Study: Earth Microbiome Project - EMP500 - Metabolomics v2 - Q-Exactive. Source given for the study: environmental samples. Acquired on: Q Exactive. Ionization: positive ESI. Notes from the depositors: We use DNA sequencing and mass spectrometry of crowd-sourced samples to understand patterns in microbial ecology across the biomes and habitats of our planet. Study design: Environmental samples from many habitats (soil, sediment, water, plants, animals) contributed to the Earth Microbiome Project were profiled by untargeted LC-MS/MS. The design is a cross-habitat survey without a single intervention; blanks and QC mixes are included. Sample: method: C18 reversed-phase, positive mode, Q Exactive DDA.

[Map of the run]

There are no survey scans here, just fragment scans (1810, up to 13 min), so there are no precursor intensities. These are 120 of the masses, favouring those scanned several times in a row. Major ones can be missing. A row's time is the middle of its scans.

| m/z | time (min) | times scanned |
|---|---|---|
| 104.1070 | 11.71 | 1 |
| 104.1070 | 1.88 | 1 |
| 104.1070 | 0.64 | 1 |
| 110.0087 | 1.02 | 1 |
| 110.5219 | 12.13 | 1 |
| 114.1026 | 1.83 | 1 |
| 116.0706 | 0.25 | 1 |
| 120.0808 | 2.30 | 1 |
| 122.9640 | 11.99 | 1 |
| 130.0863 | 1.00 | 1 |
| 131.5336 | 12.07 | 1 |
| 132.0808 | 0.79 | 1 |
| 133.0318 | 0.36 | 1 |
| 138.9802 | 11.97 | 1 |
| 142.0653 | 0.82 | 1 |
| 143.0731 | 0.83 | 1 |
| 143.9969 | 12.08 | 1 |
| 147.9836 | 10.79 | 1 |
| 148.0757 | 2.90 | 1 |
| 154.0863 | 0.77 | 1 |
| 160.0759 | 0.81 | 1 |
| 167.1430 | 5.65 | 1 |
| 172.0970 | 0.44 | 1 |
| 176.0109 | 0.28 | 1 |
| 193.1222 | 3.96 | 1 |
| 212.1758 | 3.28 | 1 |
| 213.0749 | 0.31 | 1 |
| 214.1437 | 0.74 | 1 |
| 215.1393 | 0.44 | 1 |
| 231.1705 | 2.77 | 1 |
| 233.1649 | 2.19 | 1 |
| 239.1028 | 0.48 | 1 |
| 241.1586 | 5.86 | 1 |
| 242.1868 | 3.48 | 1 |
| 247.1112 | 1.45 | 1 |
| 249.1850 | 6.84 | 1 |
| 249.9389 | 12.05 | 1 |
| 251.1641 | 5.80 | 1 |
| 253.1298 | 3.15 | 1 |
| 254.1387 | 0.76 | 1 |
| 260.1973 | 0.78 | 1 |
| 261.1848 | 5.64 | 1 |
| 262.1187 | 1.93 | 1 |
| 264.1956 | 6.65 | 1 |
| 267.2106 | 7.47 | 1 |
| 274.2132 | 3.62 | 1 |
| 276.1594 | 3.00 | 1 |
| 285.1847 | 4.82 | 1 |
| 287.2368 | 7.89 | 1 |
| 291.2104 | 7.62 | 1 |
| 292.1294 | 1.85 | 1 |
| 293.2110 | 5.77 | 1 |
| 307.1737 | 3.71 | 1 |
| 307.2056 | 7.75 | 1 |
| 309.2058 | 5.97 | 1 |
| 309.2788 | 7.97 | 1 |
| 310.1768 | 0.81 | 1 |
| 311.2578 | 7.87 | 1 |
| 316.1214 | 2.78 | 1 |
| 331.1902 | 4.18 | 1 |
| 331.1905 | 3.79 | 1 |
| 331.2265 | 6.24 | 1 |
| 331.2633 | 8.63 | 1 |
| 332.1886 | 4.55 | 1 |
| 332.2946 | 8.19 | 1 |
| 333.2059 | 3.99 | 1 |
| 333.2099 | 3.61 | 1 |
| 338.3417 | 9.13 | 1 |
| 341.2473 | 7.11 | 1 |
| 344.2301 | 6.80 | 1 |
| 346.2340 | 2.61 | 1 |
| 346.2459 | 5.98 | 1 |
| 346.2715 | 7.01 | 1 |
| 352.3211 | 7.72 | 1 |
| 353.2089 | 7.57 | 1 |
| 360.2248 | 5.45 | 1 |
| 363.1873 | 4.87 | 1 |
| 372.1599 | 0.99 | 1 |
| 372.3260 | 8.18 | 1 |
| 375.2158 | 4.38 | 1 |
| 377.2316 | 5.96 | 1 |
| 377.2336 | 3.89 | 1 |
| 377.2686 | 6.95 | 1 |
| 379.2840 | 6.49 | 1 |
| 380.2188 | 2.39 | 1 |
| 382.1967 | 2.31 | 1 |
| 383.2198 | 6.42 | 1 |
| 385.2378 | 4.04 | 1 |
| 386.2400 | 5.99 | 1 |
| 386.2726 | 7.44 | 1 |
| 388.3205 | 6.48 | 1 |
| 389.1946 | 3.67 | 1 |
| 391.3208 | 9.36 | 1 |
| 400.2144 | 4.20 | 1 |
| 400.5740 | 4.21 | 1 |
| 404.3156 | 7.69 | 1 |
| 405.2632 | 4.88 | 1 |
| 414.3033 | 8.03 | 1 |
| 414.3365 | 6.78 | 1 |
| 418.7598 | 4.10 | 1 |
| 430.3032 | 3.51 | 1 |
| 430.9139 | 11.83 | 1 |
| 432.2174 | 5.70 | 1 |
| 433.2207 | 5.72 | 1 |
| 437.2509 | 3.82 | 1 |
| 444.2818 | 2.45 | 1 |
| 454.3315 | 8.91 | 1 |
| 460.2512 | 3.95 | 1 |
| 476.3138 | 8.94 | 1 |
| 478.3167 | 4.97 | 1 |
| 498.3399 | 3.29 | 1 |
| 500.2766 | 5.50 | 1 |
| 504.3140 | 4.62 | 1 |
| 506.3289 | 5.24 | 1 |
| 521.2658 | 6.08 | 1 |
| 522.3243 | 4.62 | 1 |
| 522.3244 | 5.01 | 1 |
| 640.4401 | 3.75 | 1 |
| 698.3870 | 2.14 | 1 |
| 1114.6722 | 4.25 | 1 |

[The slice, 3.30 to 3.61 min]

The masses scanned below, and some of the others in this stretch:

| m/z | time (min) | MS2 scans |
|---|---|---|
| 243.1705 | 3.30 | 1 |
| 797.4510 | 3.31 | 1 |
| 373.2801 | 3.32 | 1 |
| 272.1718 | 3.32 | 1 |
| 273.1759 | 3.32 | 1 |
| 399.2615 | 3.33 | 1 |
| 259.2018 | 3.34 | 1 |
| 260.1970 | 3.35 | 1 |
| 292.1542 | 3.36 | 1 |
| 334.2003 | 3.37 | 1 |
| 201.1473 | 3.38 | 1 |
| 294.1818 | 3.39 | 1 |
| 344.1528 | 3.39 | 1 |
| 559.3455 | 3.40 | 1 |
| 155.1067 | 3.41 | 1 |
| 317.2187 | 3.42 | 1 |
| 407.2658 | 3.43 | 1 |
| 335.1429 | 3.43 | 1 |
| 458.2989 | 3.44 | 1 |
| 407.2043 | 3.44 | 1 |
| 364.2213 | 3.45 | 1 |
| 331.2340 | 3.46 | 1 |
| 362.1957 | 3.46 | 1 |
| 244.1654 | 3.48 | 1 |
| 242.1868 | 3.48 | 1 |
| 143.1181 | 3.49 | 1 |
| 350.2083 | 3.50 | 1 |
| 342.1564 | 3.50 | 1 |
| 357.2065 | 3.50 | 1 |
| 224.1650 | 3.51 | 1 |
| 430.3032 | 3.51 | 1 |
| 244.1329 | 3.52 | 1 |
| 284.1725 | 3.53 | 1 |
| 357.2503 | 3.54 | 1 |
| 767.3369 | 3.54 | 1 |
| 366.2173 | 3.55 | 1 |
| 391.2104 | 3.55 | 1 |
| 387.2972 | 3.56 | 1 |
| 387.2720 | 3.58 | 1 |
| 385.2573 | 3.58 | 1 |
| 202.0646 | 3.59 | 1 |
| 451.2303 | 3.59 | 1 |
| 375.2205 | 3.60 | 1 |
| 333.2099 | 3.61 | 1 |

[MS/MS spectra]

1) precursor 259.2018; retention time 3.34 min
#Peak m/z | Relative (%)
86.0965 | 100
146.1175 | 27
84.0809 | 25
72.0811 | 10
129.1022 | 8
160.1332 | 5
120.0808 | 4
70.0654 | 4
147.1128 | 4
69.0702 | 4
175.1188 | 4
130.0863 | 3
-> Likely Leu-leu-ome, COC(=O)C(CC(C)C)NC(=O)C(N)CC(C)C or a close isomer (C13H26N2O3, [M+H]+). Confidence 0.74. Likely class: Carboxylic acids and derivatives.
Possible structures for C13H26N2O3 [M+H]+ (probability):
- Leu-leu-ome, COC(=O)C(CC(C)C)NC(=O)C(N)CC(C)C: 50%
- not listed: 50%
Peaks:
- m/z 160.1332 C8H18NO2+ (C5H9NO lost)
- m/z 146.1175 C7H16NO2+
- m/z 129.1022 C6H13N2O+
- m/z 120.0808 C8H10N+
- m/z 86.0965 C5H12N+
- m/z 84.0809 C5H10N+
- m/z 72.0811 C4H10N+

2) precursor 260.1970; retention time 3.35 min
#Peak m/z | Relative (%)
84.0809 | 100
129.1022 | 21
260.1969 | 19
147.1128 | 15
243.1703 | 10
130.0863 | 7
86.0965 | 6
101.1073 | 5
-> Putatively H-Lys-Leu-OH (C12H25N3O3, [M+H]+): C(CN)CCC(N)C(=O)NC(CC(C)C)C(=O)O No standard was run, so an isomer is possible. Compound class: Carboxylic acids and derivatives.
Peaks:
- m/z 260.1969 precursor
- m/z 243.1703 C12H23N2O3+ (NH3 lost)
- m/z 147.1128 C6H15N2O2+
- m/z 130.0863 C6H12NO2+
- m/z 129.1022 C6H13N2O+
- m/z 101.1073 C5H13N2+
- m/z 86.0965 C5H12N+
- m/z 84.0809 C5H10N+

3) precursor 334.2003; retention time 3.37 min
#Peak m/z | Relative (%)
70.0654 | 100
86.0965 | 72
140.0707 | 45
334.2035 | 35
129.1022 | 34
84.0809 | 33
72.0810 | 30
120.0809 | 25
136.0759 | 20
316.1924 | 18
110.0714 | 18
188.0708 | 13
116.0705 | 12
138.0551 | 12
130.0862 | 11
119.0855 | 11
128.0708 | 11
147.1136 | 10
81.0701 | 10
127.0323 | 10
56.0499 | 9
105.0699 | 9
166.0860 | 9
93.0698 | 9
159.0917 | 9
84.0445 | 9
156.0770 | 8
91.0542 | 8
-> Ion formula probably C19H28NO4+. A better scan would help confirm this. Confidence 0.85.
Peaks:
- m/z 334.2035 precursor
- m/z 188.0708 C11H10NO2+
- m/z 166.0860 C9H12NO2+
- m/z 140.0707 C7H10NO2+
- m/z 138.0551 C7H8NO2+
- m/z 136.0759 C8H10NO+
- m/z 130.0862 C6H12NO2+
- m/z 128.0708 C6H10NO2+
- m/z 120.0809 C8H10N+
- m/z 119.0855 C9H11+
- m/z 116.0705 C5H10NO2+
- m/z 105.0699 C8H9+
- m/z 93.0698 C7H9+
- m/z 91.0542 C7H7+
- m/z 86.0965 C5H12N+
- m/z 84.0809 C5H10N+
- m/z 84.0445 C4H6NO+
- m/z 81.0701 C6H9+
- m/z 72.0810 C4H10N+
- m/z 70.0654 C4H8N+
- m/z 56.0499 C3H6N+

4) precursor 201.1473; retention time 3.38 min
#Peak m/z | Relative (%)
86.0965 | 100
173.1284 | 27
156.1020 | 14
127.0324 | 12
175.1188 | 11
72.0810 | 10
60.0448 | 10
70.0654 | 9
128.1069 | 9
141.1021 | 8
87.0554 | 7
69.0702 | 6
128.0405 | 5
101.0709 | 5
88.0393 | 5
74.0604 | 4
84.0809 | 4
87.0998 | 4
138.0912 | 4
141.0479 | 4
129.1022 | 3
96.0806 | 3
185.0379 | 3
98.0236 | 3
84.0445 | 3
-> By mass alone: 173.1284 C8H17N2O2+, 156.1020 C8H14NO2+, 141.1021 C7H13N2O+, 128.1069 C7H14NO+, 69.0702 C5H9+.

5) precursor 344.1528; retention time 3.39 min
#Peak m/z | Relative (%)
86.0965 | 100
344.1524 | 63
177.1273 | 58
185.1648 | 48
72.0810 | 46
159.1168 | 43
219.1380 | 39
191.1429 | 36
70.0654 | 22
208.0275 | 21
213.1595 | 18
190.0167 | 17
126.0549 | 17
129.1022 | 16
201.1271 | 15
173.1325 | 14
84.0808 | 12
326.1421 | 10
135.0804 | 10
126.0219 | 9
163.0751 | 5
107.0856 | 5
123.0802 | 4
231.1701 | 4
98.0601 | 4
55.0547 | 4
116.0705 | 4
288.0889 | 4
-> Mass differences fit H2O to 326.1421. By mass alone: 173.1325 C13H17+, 159.1168 C12H15+, 135.0804 C9H11O+, 129.1022 C6H13N2O+, 126.0549 C6H8NO2+, 86.0965 C5H12N+, 84.0808 C5H10N+, 72.0810 C4H10N+, 70.0654 C4H8N+. Possible markers: 86.0965 (leucine or isoleucine immonium), 70.0654 (proline immonium).

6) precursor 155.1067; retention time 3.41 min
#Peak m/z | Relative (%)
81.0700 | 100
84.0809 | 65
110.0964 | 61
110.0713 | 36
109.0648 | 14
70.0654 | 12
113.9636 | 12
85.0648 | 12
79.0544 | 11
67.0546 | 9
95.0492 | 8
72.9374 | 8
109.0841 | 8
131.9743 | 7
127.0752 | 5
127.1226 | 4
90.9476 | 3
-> Mass differences fit C2H6O to 109.0648. By mass alone: 127.0752 C7H11O2+, 110.0964 C7H12N+, 110.0713 C5H8N3+, 109.0648 C7H9O+, 95.0492 C6H7O+, 85.0648 C5H9O+, 84.0809 C5H10N+, 81.0700 C6H9+, 79.0544 C6H7+, 67.0546 C5H7+. Possible markers: 110.0713 (histidine immonium), 84.0809 (lysine or pipecolate immonium).

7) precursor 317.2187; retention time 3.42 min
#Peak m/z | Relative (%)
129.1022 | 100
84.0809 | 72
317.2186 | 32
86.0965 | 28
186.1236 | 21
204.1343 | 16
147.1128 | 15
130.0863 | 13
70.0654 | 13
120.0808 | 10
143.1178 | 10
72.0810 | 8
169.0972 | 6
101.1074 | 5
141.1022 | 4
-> [M+H]+ of C14H28N4O4; a weak lead is glycylisoleucyllysine, CCC(C)C(NC(=O)CN)C(=O)NC(CCCCN)C(=O)O or something close to it. Confidence 0.51. Likely class: Polypeptides.
Possible structures for C14H28N4O4 [M+H]+ (probability):
- glycylisoleucyllysine, CCC(C)C(NC(=O)CN)C(=O)NC(CCCCN)C(=O)O: 9%
- glycylleucyllysine, CC(C)CC(NC(=O)CN)C(=O)NC(CCCCN)C(=O)O: 4%
- not listed: 87%
Peaks:
- m/z 317.2186 precursor
- m/z 204.1343 C8H18N3O3+
- m/z 186.1236 C8H16N3O2+
- m/z 169.0972 C8H13N2O2+
- m/z 147.1128 C6H15N2O2+
- m/z 143.1178 C7H15N2O+
- m/z 141.1022 C7H13N2O+
- m/z 130.0863 C6H12NO2+
- m/z 129.1022 C6H13N2O+
- m/z 120.0808 C8H10N+
- m/z 101.1074 C5H13N2+
- m/z 86.0965 C5H12N+
- m/z 84.0809 C5H10N+
- m/z 72.0810 C4H10N+
- m/z 70.0654 C4H8N+

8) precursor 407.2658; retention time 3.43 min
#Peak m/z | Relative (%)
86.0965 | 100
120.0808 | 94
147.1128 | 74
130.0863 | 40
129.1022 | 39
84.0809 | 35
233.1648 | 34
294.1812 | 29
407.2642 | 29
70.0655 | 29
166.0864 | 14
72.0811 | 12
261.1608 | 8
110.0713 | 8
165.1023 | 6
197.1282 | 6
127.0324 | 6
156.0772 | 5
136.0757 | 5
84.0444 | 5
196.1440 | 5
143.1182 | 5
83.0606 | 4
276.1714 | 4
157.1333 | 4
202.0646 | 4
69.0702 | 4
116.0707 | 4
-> Ion C21H35N4O4+, likely [M+H]+ of C21H34N4O4; structure open. Confidence 0.97. Likely class: Polypeptides.
Possible structures for C21H34N4O4 [M+H]+ (probability):
- phenylalanylleucyllysine, CC(C)CC(NC(=O)C(N)Cc1ccccc1)C(=O)NC(CCCCN)C(=O)O: 19%
- FIK, CCC(C)C(NC(=O)C(N)Cc1ccccc1)C(=O)NC(CCCCN)C(=O)O: 13%
- leucylphenylalanyllysine, CC(C)CC(N)C(=O)NC(Cc1ccccc1)C(=O)NC(CCCCN)C(=O)O: 3%
- not listed: 65%
Peaks:
- m/z 407.2642 precursor
- m/z 294.1812 C15H24N3O3+
- m/z 276.1714 C15H22N3O2+
- m/z 233.1648 C14H21N2O+
- m/z 202.0646 C15H8N+
- m/z 197.1282 C10H17N2O2+
- m/z 196.1440 C10H18N3O+
- m/z 166.0864 C9H12NO2+
- m/z 165.1023 C9H13N2O+
- m/z 157.1333 C8H17N2O+
- m/z 156.0772 C6H10N3O2+
- m/z 147.1128 C6H15N2O2+
- m/z 143.1182 C7H15N2O+
- m/z 136.0757 C8H10NO+
- m/z 130.0863 C6H12NO2+
- m/z 129.1022 C6H13N2O+
- m/z 120.0808 C8H10N+
- m/z 110.0713 C5H8N3+
- m/z 86.0965 C5H12N+
- m/z 84.0809 C5H10N+
- m/z 84.0444 C4H6NO+
- m/z 83.0606 C4H7N2+
- m/z 72.0811 C4H10N+
- m/z 70.0655 C4H8N+

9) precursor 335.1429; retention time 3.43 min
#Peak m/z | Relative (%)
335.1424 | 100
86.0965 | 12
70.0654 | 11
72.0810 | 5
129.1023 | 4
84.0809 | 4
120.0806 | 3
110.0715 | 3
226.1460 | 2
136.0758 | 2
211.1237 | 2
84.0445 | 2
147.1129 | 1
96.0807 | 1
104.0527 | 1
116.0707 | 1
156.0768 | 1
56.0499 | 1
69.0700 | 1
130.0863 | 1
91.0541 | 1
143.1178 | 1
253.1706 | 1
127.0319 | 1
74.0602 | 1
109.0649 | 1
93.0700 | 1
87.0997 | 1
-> By mass alone: 156.0768 C6H10N3O2+, 147.1129 C6H15N2O2+, 143.1178 C7H15N2O+, 136.0758 C8H10NO+, 130.0863 C6H12NO2+, 129.1023 C6H13N2O+, 120.0806 C8H10N+, 116.0707 C5H10NO2+, 110.0715 C5H8N3+, 109.0649 C7H9O+, 96.0807 C6H10N+, 93.0700 C7H9+, 91.0541 C7H7+, 86.0965 C5H12N+, 84.0809 C5H10N+, 84.0445 C4H6NO+, 74.0602 C3H8NO+, 72.0810 C4H10N+, 70.0654 C4H8N+, 69.0700 C5H9+, 56.0499 C3H6N+. Possible markers: 120.0806 (phenylalanine immonium), 110.0715 (histidine immonium), 86.0965 (leucine or isoleucine immonium). Ranked ion formulas (unconfirmed): C17H23N2O3S+, score 0.28.

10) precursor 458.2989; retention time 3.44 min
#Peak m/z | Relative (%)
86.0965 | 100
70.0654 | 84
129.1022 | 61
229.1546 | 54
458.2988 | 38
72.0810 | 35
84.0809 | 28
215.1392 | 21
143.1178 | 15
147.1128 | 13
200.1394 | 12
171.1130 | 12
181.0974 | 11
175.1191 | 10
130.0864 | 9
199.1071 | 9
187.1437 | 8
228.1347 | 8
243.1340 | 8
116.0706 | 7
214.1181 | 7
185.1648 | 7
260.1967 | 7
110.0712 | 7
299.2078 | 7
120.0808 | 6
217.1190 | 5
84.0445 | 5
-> Ion C21H40N5O6+, likely [M+H]+ of C21H39N5O6; structure open. Confidence 0.82.
Peaks:
- m/z 458.2988 precursor
- m/z 299.2078 C14H27N4O3+
- m/z 260.1967 C12H26N3O3+
- m/z 243.1340 C11H19N2O4+
- m/z 229.1546 C11H21N2O3+
- m/z 228.1347 C10H18N3O3+
- m/z 217.1190 C9H17N2O4+
- m/z 215.1392 C10H19N2O3+
- m/z 214.1181 C9H16N3O3+
- m/z 200.1394 C9H18N3O2+
- m/z 199.1071 C9H15N2O3+
- m/z 187.1437 C9H19N2O2+
- m/z 185.1648 C10H21N2O+
- m/z 181.0974 C9H13N2O2+
- m/z 175.1191 C6H15N4O2+
- m/z 171.1130 C8H15N2O2+
- m/z 147.1128 C6H15N2O2+
- m/z 143.1178 C7H15N2O+
- m/z 130.0864 C6H12NO2+
- m/z 129.1022 C6H13N2O+
- m/z 120.0808 C8H10N+
- m/z 116.0706 C5H10NO2+
- m/z 110.0712 C5H8N3+
- m/z 86.0965 C5H12N+
- m/z 84.0809 C5H10N+
- m/z 84.0445 C4H6NO+
- m/z 72.0810 C4H10N+
- m/z 70.0654 C4H8N+

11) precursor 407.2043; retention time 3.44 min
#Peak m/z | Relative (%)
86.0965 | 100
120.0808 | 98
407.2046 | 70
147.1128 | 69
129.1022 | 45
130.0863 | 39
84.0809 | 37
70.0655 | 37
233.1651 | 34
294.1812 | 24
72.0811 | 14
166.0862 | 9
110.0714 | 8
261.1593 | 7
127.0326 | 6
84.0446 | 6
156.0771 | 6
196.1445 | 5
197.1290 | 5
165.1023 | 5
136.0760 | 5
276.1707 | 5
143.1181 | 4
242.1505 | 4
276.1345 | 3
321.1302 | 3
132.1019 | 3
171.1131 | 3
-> By mass alone: 156.0771 C6H10N3O2+, 147.1128 C6H15N2O2+, 130.0863 C6H12NO2+, 129.1022 C6H13N2O+, 120.0808 C8H10N+, 110.0714 C5H8N3+, 86.0965 C5H12N+, 84.0809 C5H10N+, 84.0446 C4H6NO+, 72.0811 C4H10N+, 70.0655 C4H8N+. Possible markers: 120.0808 (phenylalanine immonium), 86.0965 (leucine or isoleucine immonium), 84.0809 (lysine or pipecolate immonium). Ranked ion formulas (unconfirmed): C18H27N6O5+, score 0.09.

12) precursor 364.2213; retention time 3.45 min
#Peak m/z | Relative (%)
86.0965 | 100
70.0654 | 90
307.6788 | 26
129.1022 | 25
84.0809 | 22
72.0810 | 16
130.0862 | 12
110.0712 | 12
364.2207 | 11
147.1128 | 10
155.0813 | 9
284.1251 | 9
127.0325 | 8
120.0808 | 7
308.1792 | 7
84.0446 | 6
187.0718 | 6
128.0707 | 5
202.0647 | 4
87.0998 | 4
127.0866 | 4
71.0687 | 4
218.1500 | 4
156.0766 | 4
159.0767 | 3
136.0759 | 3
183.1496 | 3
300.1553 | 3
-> Ion C17H31N3NaO4+, likely [M+Na]+ of C17H31N3O4; structure open. Confidence 0.83.
Peaks:
- m/z 364.2207 precursor
- m/z 187.0718 C7H11N2O4+
- m/z 155.0813 C7H11N2O2+
- m/z 147.1128 C6H15N2O2+
- m/z 130.0862 C6H12NO2+
- m/z 129.1022 C6H13N2O+
- m/z 128.0707 C6H10NO2+
- m/z 127.0866 C6H11N2O+
- m/z 120.0808 C8H10N+
- m/z 110.0712 C5H8N3+
- m/z 86.0965 C5H12N+
- m/z 84.0809 C5H10N+
- m/z 84.0446 C4H6NO+
- m/z 72.0810 C4H10N+
- m/z 70.0654 C4H8N+

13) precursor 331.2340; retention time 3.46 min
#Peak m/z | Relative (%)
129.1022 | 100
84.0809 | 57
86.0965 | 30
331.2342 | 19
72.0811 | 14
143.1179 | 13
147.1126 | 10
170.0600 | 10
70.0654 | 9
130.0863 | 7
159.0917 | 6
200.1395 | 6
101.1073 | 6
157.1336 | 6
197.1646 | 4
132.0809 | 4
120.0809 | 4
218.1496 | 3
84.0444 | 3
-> [M+H]+ of C15H30N4O4; a weak lead is Lys-Ala-Leu, CC(C)CC(NC(=O)C(C)NC(=O)C(N)CCCCN)C(=O)O or something close to it. Confidence 0.52. Likely class: Polypeptides.
Peaks:
- m/z 331.2342 precursor
- m/z 200.1395 C9H18N3O2+
- m/z 197.1646 C11H21N2O+
- m/z 170.0600 C11H8NO+
- m/z 159.0917 C10H11N2+
- m/z 157.1336 C8H17N2O+
- m/z 147.1126 C6H15N2O2+
- m/z 143.1179 C7H15N2O+
- m/z 132.0809 C9H10N+
- m/z 130.0863 C6H12NO2+
- m/z 129.1022 C6H13N2O+
- m/z 101.1073 C5H13N2+
- m/z 86.0965 C5H12N+
- m/z 84.0809 C5H10N+
- m/z 72.0811 C4H10N+
- m/z 70.0654 C4H8N+

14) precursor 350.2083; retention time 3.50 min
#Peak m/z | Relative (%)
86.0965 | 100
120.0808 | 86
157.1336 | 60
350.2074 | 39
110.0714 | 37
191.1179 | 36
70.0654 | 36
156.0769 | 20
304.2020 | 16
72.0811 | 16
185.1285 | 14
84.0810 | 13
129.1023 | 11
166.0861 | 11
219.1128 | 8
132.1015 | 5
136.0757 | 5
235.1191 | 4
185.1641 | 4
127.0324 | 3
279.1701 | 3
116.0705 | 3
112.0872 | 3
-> Ion C18H28N3O4+, likely [M+H]+ of C18H27N3O4; structure open. Confidence 0.93.
Possible structures for C18H27N3O4 [M+H]+ (probability):
- Ala-Phe-Leu, CC(C)CC(NC(=O)C(Cc1ccccc1)NC(=O)C(C)N)C(=O)O: 16%
- Ala-Phe-Ile, CCC(C)C(NC(=O)C(Cc1ccccc1)NC(=O)C(C)N)C(=O)O: 12%
- not listed: 72%
Peaks:
- m/z 350.2074 precursor
- m/z 304.2020 C17H26N3O2+ (CH2O2 lost)
- m/z 219.1128 C12H15N2O2+
- m/z 191.1179 C11H15N2O+
- m/z 185.1641 C10H21N2O+
- m/z 185.1285 C9H17N2O2+
- m/z 166.0861 C9H12NO2+
- m/z 157.1336 C8H17N2O+
- m/z 156.0769 C6H10N3O2+
- m/z 136.0757 C8H10NO+
- m/z 132.1015 C6H14NO2+
- m/z 129.1023 C6H13N2O+
- m/z 120.0808 C8H10N+
- m/z 110.0714 C5H8N3+
- m/z 86.0965 C5H12N+
- m/z 84.0810 C5H10N+
- m/z 72.0811 C4H10N+
- m/z 70.0654 C4H8N+

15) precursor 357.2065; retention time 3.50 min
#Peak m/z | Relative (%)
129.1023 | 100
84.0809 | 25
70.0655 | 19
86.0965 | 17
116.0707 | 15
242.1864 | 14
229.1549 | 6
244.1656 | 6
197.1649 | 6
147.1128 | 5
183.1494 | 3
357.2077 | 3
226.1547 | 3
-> By mass alone: 129.1023 C6H13N2O+, 116.0707 C5H10NO2+, 86.0965 C5H12N+, 84.0809 C5H10N+, 70.0655 C4H8N+. Possible markers: 86.0965 (leucine or isoleucine immonium), 84.0809 (lysine or pipecolate immonium), 70.0655 (proline immonium).

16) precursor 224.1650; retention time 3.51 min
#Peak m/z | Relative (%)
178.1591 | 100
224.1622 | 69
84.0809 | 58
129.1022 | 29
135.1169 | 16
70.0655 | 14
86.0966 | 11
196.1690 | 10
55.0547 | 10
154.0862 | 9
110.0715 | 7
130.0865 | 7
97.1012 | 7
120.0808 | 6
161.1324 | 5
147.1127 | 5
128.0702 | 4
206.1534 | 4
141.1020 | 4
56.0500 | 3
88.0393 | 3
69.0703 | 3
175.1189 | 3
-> Mass differences fit CO to 196.1690, CH2O2 to 178.1591. Ranked ion formulas (unconfirmed): C13H22NO2+, score 0.88. If right, neutral C13H21NO2, [M+H]+. If C13H22NO2+: assigned ions: 206.1534 C13H20NO+, 196.1690 C12H22NO+, 178.1591 C12H20N+, 161.1324 C12H17+, 154.0862 C8H12NO2+, 135.1169 C10H15+, 130.0865 C6H12NO2+, 128.0702 C6H10NO2+, 120.0808 C8H10N+, 97.1012 C7H13+, 86.0966 C5H12N+, 84.0809 C5H10N+, 70.0655 C4H8N+, 55.0547 C4H7+.

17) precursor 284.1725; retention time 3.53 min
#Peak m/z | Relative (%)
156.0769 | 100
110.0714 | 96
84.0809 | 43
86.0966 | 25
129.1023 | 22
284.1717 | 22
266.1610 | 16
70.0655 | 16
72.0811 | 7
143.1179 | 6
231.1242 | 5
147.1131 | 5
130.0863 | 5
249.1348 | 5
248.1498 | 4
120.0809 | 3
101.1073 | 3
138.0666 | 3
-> [M+H]+ of C12H21N5O3; a weak lead is Histidinyl-Lysine, NCCCCC(NC(=O)C(N)Cc1c[nH]cn1)C(=O)O or something close to it. Confidence 0.52. Likely class: Carboxylic acids and derivatives.
Peaks:
- m/z 284.1717 precursor
- m/z 266.1610 C12H20N5O2+ (H2O lost)
- m/z 249.1348 C12H17N4O2+ (H2O + NH3 lost)
- m/z 231.1242 C12H15N4O+ (2 H2O + NH3 lost)
- m/z 156.0769 C6H10N3O2+
- m/z 147.1131 C6H15N2O2+
- m/z 143.1179 C7H15N2O+
- m/z 130.0863 C6H12NO2+
- m/z 129.1023 C6H13N2O+
- m/z 110.0714 C5H8N3+
- m/z 86.0966 C5H12N+
- m/z 84.0809 C5H10N+
- m/z 72.0811 C4H10N+
- m/z 70.0655 C4H8N+

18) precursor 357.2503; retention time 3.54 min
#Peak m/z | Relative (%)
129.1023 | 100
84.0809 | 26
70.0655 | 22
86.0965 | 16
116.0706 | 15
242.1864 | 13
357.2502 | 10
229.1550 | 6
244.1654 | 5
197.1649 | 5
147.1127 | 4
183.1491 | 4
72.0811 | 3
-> [M+H]+ of C17H32N4O4; a weak lead is Lys-Leu-Pro, CC(C)CC(NC(=O)C(N)CCCCN)C(=O)N1CCCC1C(=O)O or something close to it. Confidence 0.51. Likely class: Carboxylic acids and derivatives.
Possible structures for C17H32N4O4 [M+H]+ (probability):
- Lys-Leu-Pro, CC(C)CC(NC(=O)C(N)CCCCN)C(=O)N1CCCC1C(=O)O: 11%
- Lys-Ile-Pro, CCC(C)C(NC(=O)C(N)CCCCN)C(=O)N1CCCC1C(=O)O: 11%
- not listed: 78%
Peaks:
- m/z 357.2502 precursor
- m/z 244.1654 C11H22N3O3+
- m/z 242.1864 C12H24N3O2+
- m/z 229.1550 C11H21N2O3+
- m/z 197.1649 C11H21N2O+
- m/z 183.1491 C10H19N2O+
- m/z 147.1127 C6H15N2O2+
- m/z 129.1023 C6H13N2O+
- m/z 116.0706 C5H10NO2+
- m/z 86.0965 C5H12N+
- m/z 84.0809 C5H10N+
- m/z 70.0655 C4H8N+

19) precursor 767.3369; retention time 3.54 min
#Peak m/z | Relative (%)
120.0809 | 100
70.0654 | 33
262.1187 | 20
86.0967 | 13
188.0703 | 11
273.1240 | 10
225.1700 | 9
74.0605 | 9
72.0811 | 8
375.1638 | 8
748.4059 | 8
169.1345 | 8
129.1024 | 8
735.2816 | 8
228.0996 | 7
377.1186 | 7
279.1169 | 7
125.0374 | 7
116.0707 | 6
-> By mass alone: 129.1024 C6H13N2O+, 120.0809 C8H10N+, 116.0707 C5H10NO2+, 86.0967 C5H12N+, 74.0605 C3H8NO+, 72.0811 C4H10N+, 70.0654 C4H8N+. Possible markers: 120.0809 (phenylalanine immonium), 70.0654 (proline immonium).

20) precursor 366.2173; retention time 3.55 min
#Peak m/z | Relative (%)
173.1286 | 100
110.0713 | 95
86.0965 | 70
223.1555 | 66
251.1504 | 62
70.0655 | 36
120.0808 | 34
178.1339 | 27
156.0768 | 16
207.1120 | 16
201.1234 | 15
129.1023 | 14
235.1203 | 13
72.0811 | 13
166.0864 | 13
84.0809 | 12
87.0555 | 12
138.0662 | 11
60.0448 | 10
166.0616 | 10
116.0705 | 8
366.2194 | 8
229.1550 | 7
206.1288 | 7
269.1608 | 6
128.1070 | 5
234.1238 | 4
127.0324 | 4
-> Ranked ion formulas (unconfirmed): C22H28N3O2+, score 0.86. If right, neutral C22H27N3O2, [M+H]+. If C22H28N3O2+: peaks explained: 234.1238 C12H16N3O2+, 207.1120 C11H15N2O2+, 206.1288 C11H16N3O+, 178.1339 C10H16N3+, 173.1286 C8H17N2O2+, 166.0864 C9H12NO2+, 166.0616 C7H8N3O2+, 156.0768 C6H10N3O2+, 138.0662 C6H8N3O+, 129.1023 C6H13N2O+, 128.1070 C7H14NO+, 120.0808 C8H10N+, 116.0705 C5H10NO2+, 110.0713 C5H8N3+, 87.0555 C3H7N2O+, 86.0965 C5H12N+, 84.0809 C5H10N+, 72.0811 C4H10N+, 70.0655 C4H8N+, 60.0448 C2H6NO+.

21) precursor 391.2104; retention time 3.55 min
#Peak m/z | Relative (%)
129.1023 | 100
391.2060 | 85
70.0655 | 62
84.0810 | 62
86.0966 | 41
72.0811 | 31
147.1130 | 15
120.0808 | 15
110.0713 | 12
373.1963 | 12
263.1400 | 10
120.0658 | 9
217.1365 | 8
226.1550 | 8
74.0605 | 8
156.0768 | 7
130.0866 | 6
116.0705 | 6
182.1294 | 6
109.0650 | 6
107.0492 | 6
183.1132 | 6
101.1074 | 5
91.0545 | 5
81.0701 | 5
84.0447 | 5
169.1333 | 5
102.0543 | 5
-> By mass alone: 156.0768 C6H10N3O2+, 147.1130 C6H15N2O2+, 130.0866 C6H12NO2+, 129.1023 C6H13N2O+, 120.0808 C8H10N+, 120.0658 C4H10NO3+, 116.0705 C5H10NO2+, 110.0713 C5H8N3+, 109.0650 C7H9O+, 107.0492 C7H7O+, 101.1074 C5H13N2+, 91.0545 C7H7+, 86.0966 C5H12N+, 84.0810 C5H10N+, 84.0447 C4H6NO+, 81.0701 C6H9+, 74.0605 C3H8NO+, 72.0811 C4H10N+, 70.0655 C4H8N+. Possible markers: 120.0808 (phenylalanine immonium), 86.0966 (leucine or isoleucine immonium), 84.0810 (lysine or pipecolate immonium).

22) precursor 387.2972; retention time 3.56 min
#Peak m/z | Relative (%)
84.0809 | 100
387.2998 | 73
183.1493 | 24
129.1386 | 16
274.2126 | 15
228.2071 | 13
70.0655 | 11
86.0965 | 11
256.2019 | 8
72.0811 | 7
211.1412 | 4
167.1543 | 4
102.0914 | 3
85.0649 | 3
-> By mass alone: 129.1386 C7H17N2+, 86.0965 C5H12N+, 84.0809 C5H10N+, 72.0811 C4H10N+, 70.0655 C4H8N+. Possible markers: 84.0809 (lysine or pipecolate immonium). Ranked ion formulas (unconfirmed): C19H39N4O4+, score 0.17.

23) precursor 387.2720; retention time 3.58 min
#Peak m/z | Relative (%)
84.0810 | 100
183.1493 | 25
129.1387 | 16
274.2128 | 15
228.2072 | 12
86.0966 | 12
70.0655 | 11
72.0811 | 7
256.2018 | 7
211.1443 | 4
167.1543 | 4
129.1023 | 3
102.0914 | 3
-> Ion formula probably C17H35N6O4+. Confidence 0.59.
Peaks:
- m/z 274.2128 C13H28N3O3+
- m/z 256.2018 C13H26N3O2+
- m/z 228.2072 C12H26N3O+
- m/z 211.1443 C11H19N2O2+
- m/z 183.1493 C10H19N2O+
- m/z 129.1387 C7H17N2+
- m/z 86.0966 C5H12N+
- m/z 84.0810 C5H10N+
- m/z 72.0811 C4H10N+
- m/z 70.0655 C4H8N+

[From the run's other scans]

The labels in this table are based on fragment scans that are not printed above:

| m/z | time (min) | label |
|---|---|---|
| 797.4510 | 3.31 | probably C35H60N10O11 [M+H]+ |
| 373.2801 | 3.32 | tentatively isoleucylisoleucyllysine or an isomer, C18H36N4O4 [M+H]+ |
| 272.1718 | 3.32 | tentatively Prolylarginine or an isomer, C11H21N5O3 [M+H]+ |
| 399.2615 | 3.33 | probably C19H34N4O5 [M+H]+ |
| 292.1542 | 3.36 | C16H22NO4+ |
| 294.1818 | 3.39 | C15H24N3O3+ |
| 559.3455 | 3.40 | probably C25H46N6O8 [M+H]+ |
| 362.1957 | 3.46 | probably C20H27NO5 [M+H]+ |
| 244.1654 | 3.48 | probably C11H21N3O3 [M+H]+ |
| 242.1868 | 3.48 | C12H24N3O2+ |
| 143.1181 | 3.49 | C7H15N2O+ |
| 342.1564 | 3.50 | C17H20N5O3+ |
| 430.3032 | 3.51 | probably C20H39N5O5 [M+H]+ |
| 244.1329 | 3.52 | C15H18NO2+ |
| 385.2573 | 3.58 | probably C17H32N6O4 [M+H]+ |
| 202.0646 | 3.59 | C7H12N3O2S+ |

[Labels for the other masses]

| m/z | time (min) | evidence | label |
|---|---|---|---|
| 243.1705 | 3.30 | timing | probably [M+H-NH3]+ of the molecule that gives 260.1970 (putatively H-Lys-Leu-OH or an isomer) |
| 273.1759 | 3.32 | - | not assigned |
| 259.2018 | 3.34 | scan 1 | likely Leu-leu-ome or an isomer, C13H26N2O3 [M+H]+ |
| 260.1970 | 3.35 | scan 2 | putatively H-Lys-Leu-OH or an isomer, C12H25N3O3 [M+H]+ |
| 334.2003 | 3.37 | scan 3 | tentatively C19H28NO4+ |
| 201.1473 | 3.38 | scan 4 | not assigned |
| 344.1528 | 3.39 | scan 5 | not assigned |
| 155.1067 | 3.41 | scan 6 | not assigned |
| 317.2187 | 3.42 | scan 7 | tentatively glycylisoleucyllysine or an isomer, C14H28N4O4 [M+H]+ |
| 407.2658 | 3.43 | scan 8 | probably C21H34N4O4 [M+H]+ |
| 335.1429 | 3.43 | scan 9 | not assigned |
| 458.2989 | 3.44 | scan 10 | probably C21H39N5O6 [M+H]+ |
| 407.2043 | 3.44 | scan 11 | not assigned |
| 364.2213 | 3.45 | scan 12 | probably C17H31N3O4 [M+Na]+ |
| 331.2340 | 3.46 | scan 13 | tentatively Lys-Ala-Leu or an isomer, C15H30N4O4 [M+H]+ |
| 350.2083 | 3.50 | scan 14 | probably C18H27N3O4 [M+H]+ |
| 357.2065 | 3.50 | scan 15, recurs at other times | not assigned (perhaps background, or a peak's tail) |
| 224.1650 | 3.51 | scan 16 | not assigned |
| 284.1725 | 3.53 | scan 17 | tentatively Histidinyl-Lysine or an isomer, C12H21N5O3 [M+H]+ |
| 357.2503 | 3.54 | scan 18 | tentatively Lys-Leu-Pro or an isomer, C17H32N4O4 [M+H]+ |
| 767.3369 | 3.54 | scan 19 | not assigned |
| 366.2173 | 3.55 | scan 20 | not assigned |
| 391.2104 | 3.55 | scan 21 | not assigned |
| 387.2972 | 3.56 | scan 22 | not assigned |
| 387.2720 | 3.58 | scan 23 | tentatively C17H35N6O4+ |
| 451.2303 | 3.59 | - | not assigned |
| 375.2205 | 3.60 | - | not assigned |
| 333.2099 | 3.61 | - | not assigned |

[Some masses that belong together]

- At 3.35 min, 2 masses probably come from one molecule, putatively H-Lys-Leu-OH or an isomer (C12H25N3O3): 260.1970 [M+H]+ and 243.1705 [M+H-NH3]+.